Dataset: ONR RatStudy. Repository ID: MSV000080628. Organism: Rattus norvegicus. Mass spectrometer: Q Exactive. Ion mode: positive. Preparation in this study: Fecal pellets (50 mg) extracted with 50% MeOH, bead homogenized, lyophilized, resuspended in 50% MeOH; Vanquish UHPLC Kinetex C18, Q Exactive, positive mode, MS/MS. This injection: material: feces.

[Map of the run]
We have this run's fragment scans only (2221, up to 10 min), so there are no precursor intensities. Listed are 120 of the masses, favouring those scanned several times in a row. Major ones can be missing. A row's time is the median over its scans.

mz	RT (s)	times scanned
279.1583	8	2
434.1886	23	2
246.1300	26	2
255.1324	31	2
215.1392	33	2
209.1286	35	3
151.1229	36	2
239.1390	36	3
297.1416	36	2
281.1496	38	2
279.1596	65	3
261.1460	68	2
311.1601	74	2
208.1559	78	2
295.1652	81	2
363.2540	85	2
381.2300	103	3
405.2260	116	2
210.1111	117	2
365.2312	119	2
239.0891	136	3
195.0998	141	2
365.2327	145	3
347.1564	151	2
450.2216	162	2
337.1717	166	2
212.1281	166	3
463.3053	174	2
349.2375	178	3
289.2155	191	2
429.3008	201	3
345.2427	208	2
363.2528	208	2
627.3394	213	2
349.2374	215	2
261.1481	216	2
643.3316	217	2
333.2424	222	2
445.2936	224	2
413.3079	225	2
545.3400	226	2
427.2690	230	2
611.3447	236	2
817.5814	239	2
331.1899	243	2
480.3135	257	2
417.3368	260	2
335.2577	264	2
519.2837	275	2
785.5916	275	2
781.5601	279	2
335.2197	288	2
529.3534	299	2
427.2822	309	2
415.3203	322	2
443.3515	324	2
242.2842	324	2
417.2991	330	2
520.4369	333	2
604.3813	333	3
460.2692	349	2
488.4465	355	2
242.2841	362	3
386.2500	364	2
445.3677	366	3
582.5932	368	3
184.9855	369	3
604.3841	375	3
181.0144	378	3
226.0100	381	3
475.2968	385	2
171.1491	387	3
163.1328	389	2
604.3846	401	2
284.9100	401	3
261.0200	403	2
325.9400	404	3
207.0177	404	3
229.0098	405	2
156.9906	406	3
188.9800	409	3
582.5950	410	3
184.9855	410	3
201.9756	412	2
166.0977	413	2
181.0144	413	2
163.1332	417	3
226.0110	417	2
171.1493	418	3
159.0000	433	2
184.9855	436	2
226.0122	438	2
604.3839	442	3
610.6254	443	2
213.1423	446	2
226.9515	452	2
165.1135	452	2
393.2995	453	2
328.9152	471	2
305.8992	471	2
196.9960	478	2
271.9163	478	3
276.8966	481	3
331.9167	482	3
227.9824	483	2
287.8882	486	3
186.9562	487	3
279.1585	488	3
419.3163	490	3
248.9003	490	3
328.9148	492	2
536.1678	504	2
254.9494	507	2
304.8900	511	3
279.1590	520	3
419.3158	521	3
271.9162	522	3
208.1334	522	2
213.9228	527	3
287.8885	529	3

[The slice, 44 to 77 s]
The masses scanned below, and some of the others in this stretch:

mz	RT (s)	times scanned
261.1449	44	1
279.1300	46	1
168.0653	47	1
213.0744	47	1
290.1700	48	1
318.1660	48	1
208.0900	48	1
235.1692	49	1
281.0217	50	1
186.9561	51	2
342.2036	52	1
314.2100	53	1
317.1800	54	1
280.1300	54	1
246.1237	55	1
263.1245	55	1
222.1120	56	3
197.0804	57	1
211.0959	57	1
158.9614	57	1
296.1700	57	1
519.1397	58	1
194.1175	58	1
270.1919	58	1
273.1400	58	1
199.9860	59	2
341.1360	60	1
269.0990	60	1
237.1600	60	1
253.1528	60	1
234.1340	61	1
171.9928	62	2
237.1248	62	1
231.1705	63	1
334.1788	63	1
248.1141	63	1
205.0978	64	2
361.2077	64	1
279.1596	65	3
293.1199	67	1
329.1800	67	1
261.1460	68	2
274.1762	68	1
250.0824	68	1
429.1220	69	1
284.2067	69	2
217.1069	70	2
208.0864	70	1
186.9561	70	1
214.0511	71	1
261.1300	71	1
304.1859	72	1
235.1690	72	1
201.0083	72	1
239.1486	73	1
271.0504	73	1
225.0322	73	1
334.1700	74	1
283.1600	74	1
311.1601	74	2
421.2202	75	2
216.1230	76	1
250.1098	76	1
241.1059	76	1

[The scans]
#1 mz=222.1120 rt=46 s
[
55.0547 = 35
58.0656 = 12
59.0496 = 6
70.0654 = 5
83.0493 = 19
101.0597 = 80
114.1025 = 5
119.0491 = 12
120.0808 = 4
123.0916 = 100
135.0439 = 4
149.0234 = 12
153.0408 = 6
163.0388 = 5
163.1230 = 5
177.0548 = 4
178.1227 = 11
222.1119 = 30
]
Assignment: Ion C12H16NO3+, likely [M+H]+ of C12H15NO3; structure open. (p = 0.91).
Peak assignments: 222.1119 = C12H16NO3+ (precursor); 178.1227 = C11H16NO+ loss of CO2; 177.0548 = C10H9O3+ loss of C2H7N; 163.0388 = C9H7O3+ loss of C3H9N; 149.0234 = C8H5O3+ loss of C4H11N; 135.0439 = C8H7O2+ loss of C4H9NO; 119.0491 = C8H7O+ loss of C4H9NO2; 101.0597 = C5H9O2+ loss of C7H7NO; 83.0493 = C5H7O+ loss of C7H9NO2; 70.0654 = C4H8N+ loss of C8H8O3; 59.0496 = C3H7O+ loss of C9H9NO2; 58.0656 = C3H8N+ loss of C9H8O3; 55.0547 = C4H7+ loss of C8H9NO3

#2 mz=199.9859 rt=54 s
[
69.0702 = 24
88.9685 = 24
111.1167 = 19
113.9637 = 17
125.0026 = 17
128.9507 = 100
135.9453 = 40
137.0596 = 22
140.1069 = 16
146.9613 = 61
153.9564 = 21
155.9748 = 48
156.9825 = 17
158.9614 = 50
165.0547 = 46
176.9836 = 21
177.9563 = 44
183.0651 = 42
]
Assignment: Likely inorganic or metal-containing ion. (p = 0.80)

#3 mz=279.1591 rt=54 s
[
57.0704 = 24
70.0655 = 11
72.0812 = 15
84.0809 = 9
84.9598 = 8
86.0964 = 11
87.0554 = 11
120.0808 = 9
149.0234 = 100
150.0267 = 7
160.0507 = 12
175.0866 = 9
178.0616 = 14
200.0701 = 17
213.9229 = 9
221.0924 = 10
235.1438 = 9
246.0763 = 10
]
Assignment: Small ions: 120.0808 C8H10N+, 87.0554 C3H7N2O+, 86.0964 C5H12N+, 84.0809 C5H10N+, 72.0812 C4H10N+, 70.0655 C4H8N+, 57.0704 C4H9+.

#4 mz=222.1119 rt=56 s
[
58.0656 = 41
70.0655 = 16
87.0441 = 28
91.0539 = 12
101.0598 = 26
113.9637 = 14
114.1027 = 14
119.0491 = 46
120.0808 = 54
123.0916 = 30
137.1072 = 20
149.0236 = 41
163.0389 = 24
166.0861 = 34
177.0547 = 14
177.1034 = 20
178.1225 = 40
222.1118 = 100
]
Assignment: Ion C12H16NO3+, likely [M+H]+ of C12H15NO3; structure open. (p = 0.91).
Peak assignments: 222.1118 = C12H16NO3+ (precursor); 178.1225 = C11H16NO+ loss of CO2; 177.0547 = C10H9O3+ loss of C2H7N; 166.0861 = C9H12NO2+ loss of C3H4O; 163.0389 = C9H7O3+ loss of C3H9N; 149.0236 = C8H5O3+ loss of C4H11N; 120.0808 = C8H10N+ loss of C4H6O3; 119.0491 = C8H7O+ loss of C4H9NO2; 101.0598 = C5H9O2+ loss of C7H7NO; 91.0539 = C7H7+ loss of C5H9NO3; 87.0441 = C4H7O2+ loss of C8H9NO; 70.0655 = C4H8N+ loss of C8H8O3; 58.0656 = C3H8N+ loss of C9H8O3

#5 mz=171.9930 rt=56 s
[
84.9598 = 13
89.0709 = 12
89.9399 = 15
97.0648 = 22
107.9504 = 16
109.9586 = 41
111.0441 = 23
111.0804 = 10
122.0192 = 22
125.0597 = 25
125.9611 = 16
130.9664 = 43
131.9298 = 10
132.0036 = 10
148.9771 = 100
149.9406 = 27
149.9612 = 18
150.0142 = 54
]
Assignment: Likely inorganic or metal-containing ion. This scan alone may not settle the call. (p = 0.78)

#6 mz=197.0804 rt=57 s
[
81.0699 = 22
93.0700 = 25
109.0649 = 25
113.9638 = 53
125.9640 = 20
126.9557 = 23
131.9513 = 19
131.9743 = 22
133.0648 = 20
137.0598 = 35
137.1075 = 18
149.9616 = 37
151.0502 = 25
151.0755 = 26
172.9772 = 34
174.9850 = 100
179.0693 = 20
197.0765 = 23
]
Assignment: Mass differences fit H2O to 179.0693, CH2O2 to 151.0755, C2H4O2 to 137.0598, CH2O2 + H2O to 133.0648. Small ions: 93.0700 C7H9+, 81.0699 C6H9+.

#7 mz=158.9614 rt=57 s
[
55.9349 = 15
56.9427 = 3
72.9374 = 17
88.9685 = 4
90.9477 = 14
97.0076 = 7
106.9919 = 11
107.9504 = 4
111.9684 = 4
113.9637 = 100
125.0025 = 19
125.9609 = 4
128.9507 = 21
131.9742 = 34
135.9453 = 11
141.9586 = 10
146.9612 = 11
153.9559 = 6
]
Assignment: Likely salt cluster ion. (p = 0.80)

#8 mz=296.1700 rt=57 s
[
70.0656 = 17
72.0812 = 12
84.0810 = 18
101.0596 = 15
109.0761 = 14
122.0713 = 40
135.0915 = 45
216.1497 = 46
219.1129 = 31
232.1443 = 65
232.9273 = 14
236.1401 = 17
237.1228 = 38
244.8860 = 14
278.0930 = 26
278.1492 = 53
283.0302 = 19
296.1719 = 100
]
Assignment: Ion formula C12H26NO7+; adduct and structure open. This scan alone may not settle the call. Much of the strong signal is not assigned to this ion.

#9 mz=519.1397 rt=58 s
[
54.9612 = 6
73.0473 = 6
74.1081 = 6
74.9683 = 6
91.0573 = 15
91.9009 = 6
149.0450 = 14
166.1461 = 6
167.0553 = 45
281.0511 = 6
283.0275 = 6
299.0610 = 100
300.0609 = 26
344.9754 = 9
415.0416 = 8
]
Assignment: Likely siloxane background ion. (p = 0.95)

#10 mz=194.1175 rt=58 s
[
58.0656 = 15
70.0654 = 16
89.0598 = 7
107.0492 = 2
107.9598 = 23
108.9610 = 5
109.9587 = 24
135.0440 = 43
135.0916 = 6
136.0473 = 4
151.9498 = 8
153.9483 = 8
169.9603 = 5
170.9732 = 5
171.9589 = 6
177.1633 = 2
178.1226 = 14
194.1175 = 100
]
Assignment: Ion C11H16NO2+, likely [M+H]+ of C11H15NO2; structure open.

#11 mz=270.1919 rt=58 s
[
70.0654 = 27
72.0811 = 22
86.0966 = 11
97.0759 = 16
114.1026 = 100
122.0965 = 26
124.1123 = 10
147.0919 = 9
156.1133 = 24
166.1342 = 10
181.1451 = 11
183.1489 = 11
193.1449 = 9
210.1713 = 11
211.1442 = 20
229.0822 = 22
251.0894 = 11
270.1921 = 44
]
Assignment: Ion formula probably C12H24N5O2+. (p = 0.69).
Possible structures for C12H23N5O2 [M+H]+ (probability): 10% cyclo(L-Leu-Arg), CC(C)CC1NC(=O)C(CCCNC(=N)N)NC1=O; 90% something else
Peak assignments: 270.1921 = C12H24N5O2+ (precursor); 211.1442 = C11H19N2O2+ loss of CH5N3; 210.1713 = C10H20N5+ loss of C2H4O2; 193.1449 = C10H17N4+ loss of C2H7NO2; 183.1489 = C10H19N2O+ loss of C2H5N3O; 181.1451 = C9H17N4+ loss of C3H7NO2; 166.1342 = C9H16N3+ loss of C3H8N2O2; 156.1133 = C7H14N3O+ loss of C5H10N2O; 147.0919 = C9H11N2+; 124.1123 = C8H14N+ loss of C4H10N4O2; 122.0965 = C8H12N+ loss of C4H12N4O2; 114.1026 = C5H12N3+ loss of C7H12N2O2; 97.0759 = C5H9N2+ loss of C7H15N3O2; 86.0966 = C5H12N+ loss of C7H12N4O2; 72.0811 = C4H10N+ loss of C8H14N4O2; 70.0654 = C4H8N+

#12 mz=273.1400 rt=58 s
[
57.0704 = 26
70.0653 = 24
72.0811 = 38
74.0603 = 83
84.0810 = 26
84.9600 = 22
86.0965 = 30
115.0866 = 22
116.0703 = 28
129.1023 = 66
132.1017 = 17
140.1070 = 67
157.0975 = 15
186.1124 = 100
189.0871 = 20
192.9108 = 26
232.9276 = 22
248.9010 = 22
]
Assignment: Small ions: 116.0703 C5H10NO2+, 84.0810 C5H10N+, 74.0603 C3H8NO+, 72.0811 C4H10N+, 70.0653 C4H8N+, 57.0704 C4H9+.

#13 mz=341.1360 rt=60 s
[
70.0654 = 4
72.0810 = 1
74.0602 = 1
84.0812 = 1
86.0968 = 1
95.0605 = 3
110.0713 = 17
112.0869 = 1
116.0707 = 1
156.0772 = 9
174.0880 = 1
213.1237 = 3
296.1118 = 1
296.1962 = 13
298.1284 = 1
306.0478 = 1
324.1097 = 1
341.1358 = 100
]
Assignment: Small ions: 116.0707 C5H10NO2+, 95.0605 C5H7N2+, 86.0968 C5H12N+, 70.0654 C4H8N+.

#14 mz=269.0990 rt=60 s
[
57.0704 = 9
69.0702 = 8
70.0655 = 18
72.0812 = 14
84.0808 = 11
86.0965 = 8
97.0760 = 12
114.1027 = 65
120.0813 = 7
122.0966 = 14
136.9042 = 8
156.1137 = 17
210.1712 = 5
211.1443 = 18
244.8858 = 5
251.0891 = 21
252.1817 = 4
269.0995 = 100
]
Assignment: Mass differences fit H2O to 251.0891. Small ions: 97.0760 C5H9N2+, 86.0965 C5H12N+, 84.0808 C5H10N+, 69.0702 C5H9+, 57.0704 C4H9+. Candidate ion formulas, none certain: C9H13N6O4+ 0.23.

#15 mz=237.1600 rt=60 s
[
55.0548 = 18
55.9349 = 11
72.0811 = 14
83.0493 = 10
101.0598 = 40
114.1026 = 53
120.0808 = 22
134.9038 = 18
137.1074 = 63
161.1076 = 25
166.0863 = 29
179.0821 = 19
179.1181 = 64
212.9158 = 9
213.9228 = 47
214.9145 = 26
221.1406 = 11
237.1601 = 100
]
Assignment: Ion C13H21N2O2+, likely [M+H]+ of C13H20N2O2; structure open. (p = 0.72).
Peak assignments: 237.1601 = C13H21N2O2+ (precursor); 179.1181 = C10H15N2O+ loss of C3H6O; 179.0821 = C9H11N2O2+ loss of C4H10; 166.0863 = C9H12NO2+ loss of C4H9N; 161.1076 = C10H13N2+ loss of C3H8O2; 137.1074 = C8H13N2+ loss of C5H8O2; 120.0808 = C8H10N+ loss of C5H11NO2; 101.0598 = C5H9O2+ loss of C8H12N2; 83.0493 = C5H7O+ loss of C8H14N2O; 72.0811 = C4H10N+ loss of C9H11NO2; 55.0548 = C4H7+ loss of C9H14N2O2

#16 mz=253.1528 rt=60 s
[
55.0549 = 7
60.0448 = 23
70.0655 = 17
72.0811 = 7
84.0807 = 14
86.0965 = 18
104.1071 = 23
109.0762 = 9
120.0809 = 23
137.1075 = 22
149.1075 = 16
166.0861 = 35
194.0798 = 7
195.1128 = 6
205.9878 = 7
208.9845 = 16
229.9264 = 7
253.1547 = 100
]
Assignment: Ion formula probably C13H21N2O3+. This scan alone may not settle the call. (p = 0.70).
Peak assignments: 253.1547 = C13H21N2O3+ (precursor); 195.1128 = C10H15N2O2+ loss of C3H6O; 194.0798 = C10H12NO3+ loss of C3H9N; 166.0861 = C9H12NO2+ loss of C4H9NO; 149.1075 = C9H13N2+ loss of C4H8O3; 137.1075 = C8H13N2+ loss of C5H8O3; 120.0809 = C8H10N+ loss of C5H11NO3; 109.0762 = C6H9N2+ loss of C7H12O3; 104.1071 = C5H14NO+ loss of C8H7NO2; 86.0965 = C5H12N+ loss of C8H9NO3; 84.0807 = C5H10N+ loss of C8H11NO3; 72.0811 = C4H10N+ loss of C9H11NO3; 70.0655 = C4H8N+ loss of C9H13NO3; 60.0448 = C2H6NO+ loss of C11H15NO2; 55.0549 = C4H7+ loss of C9H14N2O3

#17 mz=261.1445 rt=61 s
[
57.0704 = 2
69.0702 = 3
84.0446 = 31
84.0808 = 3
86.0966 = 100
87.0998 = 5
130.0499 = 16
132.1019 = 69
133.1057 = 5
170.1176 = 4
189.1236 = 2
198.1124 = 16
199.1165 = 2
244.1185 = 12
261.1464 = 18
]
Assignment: gamma-Glutamylleucine, C11H20N2O5, [M+H]+, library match (level 2). SMILES CC(C)CC(N=C(O)CCC(N)C(=O)O)C(=O)O A positional isomer or stereoisomer could give the same spectrum.
Peak assignments: 261.1464 = C11H21N2O5+ (precursor); 244.1185 = C11H18NO5+ loss of NH3; 198.1124 = C10H16NO3+ loss of CH5NO2; 170.1176 = C9H16NO2+ loss of C2H5NO3; 132.1019 = C6H14NO2+ loss of C5H7NO3; 130.0499 = C5H8NO3+ loss of C6H13NO2; 86.0966 = C5H12N+ loss of C6H9NO5; 84.0446 = C4H6NO+ loss of C7H15NO4

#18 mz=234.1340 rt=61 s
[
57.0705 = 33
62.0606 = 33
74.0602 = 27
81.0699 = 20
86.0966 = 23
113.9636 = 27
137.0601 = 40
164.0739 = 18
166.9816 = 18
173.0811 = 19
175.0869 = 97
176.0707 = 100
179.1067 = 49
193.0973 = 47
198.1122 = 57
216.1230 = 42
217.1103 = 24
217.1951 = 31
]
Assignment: Ion C10H20NO5+, likely [M+H]+ of C10H19NO5; structure open.

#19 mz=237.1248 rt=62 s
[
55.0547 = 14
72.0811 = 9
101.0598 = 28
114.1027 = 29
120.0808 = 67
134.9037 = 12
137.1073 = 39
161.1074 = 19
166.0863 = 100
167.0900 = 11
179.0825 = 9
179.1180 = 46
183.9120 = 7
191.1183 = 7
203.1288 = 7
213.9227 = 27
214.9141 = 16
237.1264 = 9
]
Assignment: Ion formula probably C12H17N2O3+. (p = 0.63). Class: Carboxylic acids and derivatives.
Possible structures for C12H16N2O3 [M+H]+ (probability): 20% Ala-phe, CC(N)C(=O)NC(Cc1ccccc1)C(=O)O; 9% beta-Ala-Phe, NCCC(=O)NC(Cc1ccccc1)C(=O)O; 71% something else
Peak assignments: 191.1183 = C11H15N2O+ loss of CH2O2; 179.1180 = C10H15N2O+ loss of C2H2O2; 179.0825 = C9H11N2O2+ loss of C3H6O; 166.0863 = C9H12NO2+ loss of C3H5NO; 161.1074 = C10H13N2+ loss of C2H4O3; 137.1073 = C8H13N2+ loss of C4H4O3; 120.0808 = C8H10N+ loss of C4H7NO3; 101.0598 = C5H9O2+ loss of C7H8N2O; 72.0811 = C4H10N+ loss of C8H7NO3; 55.0547 = C4H7+ loss of C8H10N2O3

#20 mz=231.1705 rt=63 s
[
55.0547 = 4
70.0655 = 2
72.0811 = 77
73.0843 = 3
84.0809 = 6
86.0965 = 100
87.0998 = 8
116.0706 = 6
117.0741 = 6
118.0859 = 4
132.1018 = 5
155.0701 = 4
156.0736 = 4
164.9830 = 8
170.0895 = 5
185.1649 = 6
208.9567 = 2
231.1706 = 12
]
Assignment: [M+H]+ of C11H22N2O3; a weak lead is ValylIsoleucine, CCC(C)C(NC(=O)C(N)C(C)C)C(=O)O or something close to it. (p = 0.53). Class: Carboxylic acids and derivatives.
Peak assignments: 231.1706 = C11H23N2O3+ (precursor); 185.1649 = C10H21N2O+ loss of CH2O2; 132.1018 = C6H14NO2+ loss of C5H9NO; 116.0706 = C5H10NO2+ loss of C6H13NO; 86.0965 = C5H12N+ loss of C6H11NO3; 84.0809 = C5H10N+ loss of C6H13NO3; 72.0811 = C4H10N+ loss of C7H13NO3

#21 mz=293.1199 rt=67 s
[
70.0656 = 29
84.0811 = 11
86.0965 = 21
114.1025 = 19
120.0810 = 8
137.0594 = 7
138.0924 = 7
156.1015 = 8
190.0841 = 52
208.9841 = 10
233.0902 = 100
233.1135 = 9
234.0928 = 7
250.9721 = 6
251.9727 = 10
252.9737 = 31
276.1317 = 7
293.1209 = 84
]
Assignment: Small ions: 86.0965 C5H12N+, 84.0811 C5H10N+, 70.0656 C4H8N+.

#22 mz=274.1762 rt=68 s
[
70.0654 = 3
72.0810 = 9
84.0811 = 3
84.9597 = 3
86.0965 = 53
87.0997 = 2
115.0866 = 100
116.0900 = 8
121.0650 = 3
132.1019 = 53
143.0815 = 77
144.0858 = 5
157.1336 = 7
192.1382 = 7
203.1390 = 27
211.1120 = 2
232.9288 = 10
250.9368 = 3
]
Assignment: Ion C12H24N3O4+, likely [M+H]+ of C12H23N3O4; structure open. (p = 0.98).
Possible structures for C12H23N3O4 [M+H]+ (probability): 19% Ala-Ala-Leu, CC(C)CC(NC(=O)C(C)NC(=O)C(C)N)C(=O)O; 14% Ala-Ala-Ile, CCC(C)C(NC(=O)C(C)NC(=O)C(C)N)C(=O)O; 67% something else
Peak assignments: 203.1390 = C9H19N2O3+ loss of C3H5NO; 157.1336 = C8H17N2O+ loss of C4H7NO3; 143.0815 = C6H11N2O2+ loss of C6H13NO2; 132.1019 = C6H14NO2+ loss of C6H10N2O2; 115.0866 = C5H11N2O+ loss of C7H13NO3; 86.0965 = C5H12N+ loss of C7H12N2O4; 72.0810 = C4H10N+

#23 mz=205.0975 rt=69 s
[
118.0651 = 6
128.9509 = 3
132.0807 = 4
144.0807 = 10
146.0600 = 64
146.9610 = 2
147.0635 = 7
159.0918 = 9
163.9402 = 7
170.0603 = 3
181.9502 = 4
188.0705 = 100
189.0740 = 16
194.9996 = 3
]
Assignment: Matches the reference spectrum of Tryptophan. Formula C11H12N2O2, ion [M+H]+, structure NC(Cc1c[nH]c2ccccc12)C(=O)O. Could also be O=C(O)CNCc1c[nH]c2ccccc12.
Peak assignments: 188.0705 = C11H10NO2+ loss of NH3; 170.0603 = C11H8NO+ loss of H2O + NH3; 159.0918 = C10H11N2+ loss of CH2O2; 146.0600 = C9H8NO+ loss of C2H5NO; 144.0807 = C10H10N+ loss of CH3NO2; 132.0807 = C9H10N+ loss of C2H3NO2; 118.0651 = C8H8N+ loss of C3H5NO2

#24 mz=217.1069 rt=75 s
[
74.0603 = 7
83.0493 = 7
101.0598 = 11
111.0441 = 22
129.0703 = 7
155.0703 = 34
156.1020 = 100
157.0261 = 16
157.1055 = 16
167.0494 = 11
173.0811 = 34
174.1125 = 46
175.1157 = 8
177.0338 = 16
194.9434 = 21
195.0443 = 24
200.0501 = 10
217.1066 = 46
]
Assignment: Ion formula probably C10H17O5+. Much of the strong signal is not assigned to this ion.

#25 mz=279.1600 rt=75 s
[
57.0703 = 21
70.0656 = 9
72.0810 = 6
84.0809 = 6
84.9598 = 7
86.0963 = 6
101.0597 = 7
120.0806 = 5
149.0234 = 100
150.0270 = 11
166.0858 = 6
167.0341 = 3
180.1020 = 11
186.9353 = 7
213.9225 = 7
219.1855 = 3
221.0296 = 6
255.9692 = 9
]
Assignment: Ion C16H23O4+, likely [M+H]+ of C16H22O4; structure open. (p = 0.85). Class: Benzene and substituted derivatives.
Possible structures for C16H22O4 [M+H]+ (probability): 10% Octyl hydrogen phthalate, CCCCCCCCOC(=O)c1ccccc1C(=O)O; 6% Diisobutyl phthalate, CC(C)COC(=O)c1ccccc1C(=O)OCC(C)C; 5% Dibutyl phthalate, CCCCOC(=O)c1ccccc1C(=O)OCCCC; 79% something else
Peak assignments: 149.0234 = C8H5O3+ loss of C8H18O; 101.0597 = C5H9O2+ loss of C11H14O2; 57.0703 = C4H9+

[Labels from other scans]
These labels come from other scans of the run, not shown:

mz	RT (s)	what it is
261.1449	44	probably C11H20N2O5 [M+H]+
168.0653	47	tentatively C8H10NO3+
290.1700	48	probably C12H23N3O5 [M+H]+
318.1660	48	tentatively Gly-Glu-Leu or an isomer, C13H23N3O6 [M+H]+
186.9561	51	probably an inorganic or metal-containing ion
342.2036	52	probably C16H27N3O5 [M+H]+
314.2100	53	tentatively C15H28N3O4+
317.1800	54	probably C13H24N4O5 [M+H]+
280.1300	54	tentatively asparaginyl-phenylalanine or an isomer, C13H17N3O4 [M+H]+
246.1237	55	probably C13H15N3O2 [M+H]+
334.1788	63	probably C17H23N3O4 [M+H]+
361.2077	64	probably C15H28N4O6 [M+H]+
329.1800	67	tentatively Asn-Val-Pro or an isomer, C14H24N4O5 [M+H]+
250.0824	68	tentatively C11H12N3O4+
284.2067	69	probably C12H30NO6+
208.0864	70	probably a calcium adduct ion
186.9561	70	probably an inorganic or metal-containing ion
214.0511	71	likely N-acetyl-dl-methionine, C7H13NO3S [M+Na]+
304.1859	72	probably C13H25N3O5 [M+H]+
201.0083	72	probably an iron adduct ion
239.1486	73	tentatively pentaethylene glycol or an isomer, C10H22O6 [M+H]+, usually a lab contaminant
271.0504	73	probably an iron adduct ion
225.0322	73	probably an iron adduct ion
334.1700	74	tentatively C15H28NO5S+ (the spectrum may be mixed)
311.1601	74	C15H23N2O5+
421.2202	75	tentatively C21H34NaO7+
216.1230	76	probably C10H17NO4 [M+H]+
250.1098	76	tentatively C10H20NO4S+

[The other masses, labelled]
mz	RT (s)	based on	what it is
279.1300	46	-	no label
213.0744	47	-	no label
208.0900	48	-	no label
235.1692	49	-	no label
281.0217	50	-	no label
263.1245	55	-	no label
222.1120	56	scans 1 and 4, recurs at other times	probably C12H15NO3 [M+H]+ (perhaps background, or a peak's tail)
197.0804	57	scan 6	no label
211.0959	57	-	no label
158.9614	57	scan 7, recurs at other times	probably a salt cluster ion (perhaps background, or a peak's tail)
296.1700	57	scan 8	probably C12H26NO7+ (the spectrum may be mixed)
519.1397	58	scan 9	probably a siloxane background ion
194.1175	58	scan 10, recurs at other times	probably C11H15NO2 [M+H]+ (perhaps background, or a peak's tail)
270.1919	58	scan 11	tentatively C12H24N5O2+
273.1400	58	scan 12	no label
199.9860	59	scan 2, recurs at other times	probably an inorganic or metal-containing ion (perhaps background, or a peak's tail)
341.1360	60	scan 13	no label
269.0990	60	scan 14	no label
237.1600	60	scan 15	probably C13H20N2O2 [M+H]+
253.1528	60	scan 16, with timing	tentatively C13H21N2O3+, though it may just be [M+Na]+ of the molecule that gives 231.1705 (tentatively ValylIsoleucine or an isomer)
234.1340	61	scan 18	probably C10H19NO5 [M+H]+
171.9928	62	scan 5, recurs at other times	probably an inorganic or metal-containing ion (perhaps background, or a peak's tail)
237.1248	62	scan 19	tentatively C12H17N2O3+
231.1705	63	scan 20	tentatively ValylIsoleucine or an isomer, C11H22N2O3 [M+H]+
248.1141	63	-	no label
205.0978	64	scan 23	putatively Tryptophan or an isomer, C11H12N2O2 [M+H]+
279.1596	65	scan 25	probably C16H22O4 [M+H]+
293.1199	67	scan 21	no label
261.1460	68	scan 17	putatively gamma-Glutamylleucine or an isomer, C11H20N2O5 [M+H]+
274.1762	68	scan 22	probably C12H23N3O4 [M+H]+
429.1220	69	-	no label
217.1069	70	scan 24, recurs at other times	tentatively C10H17O5+ (the spectrum may be mixed) (perhaps background, or a peak's tail)
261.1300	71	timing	probably [M+Na]+ of the molecule that gives 239.1486 (tentatively pentaethylene glycol or an isomer), usually a lab contaminant
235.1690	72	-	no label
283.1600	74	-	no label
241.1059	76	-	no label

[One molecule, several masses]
- At 73 s, 2 masses probably come from one molecule, tentatively pentaethylene glycol or an isomer (C10H22O6), usually a lab contaminant: 239.1486 [M+H]+ and 261.1300 [M+Na]+.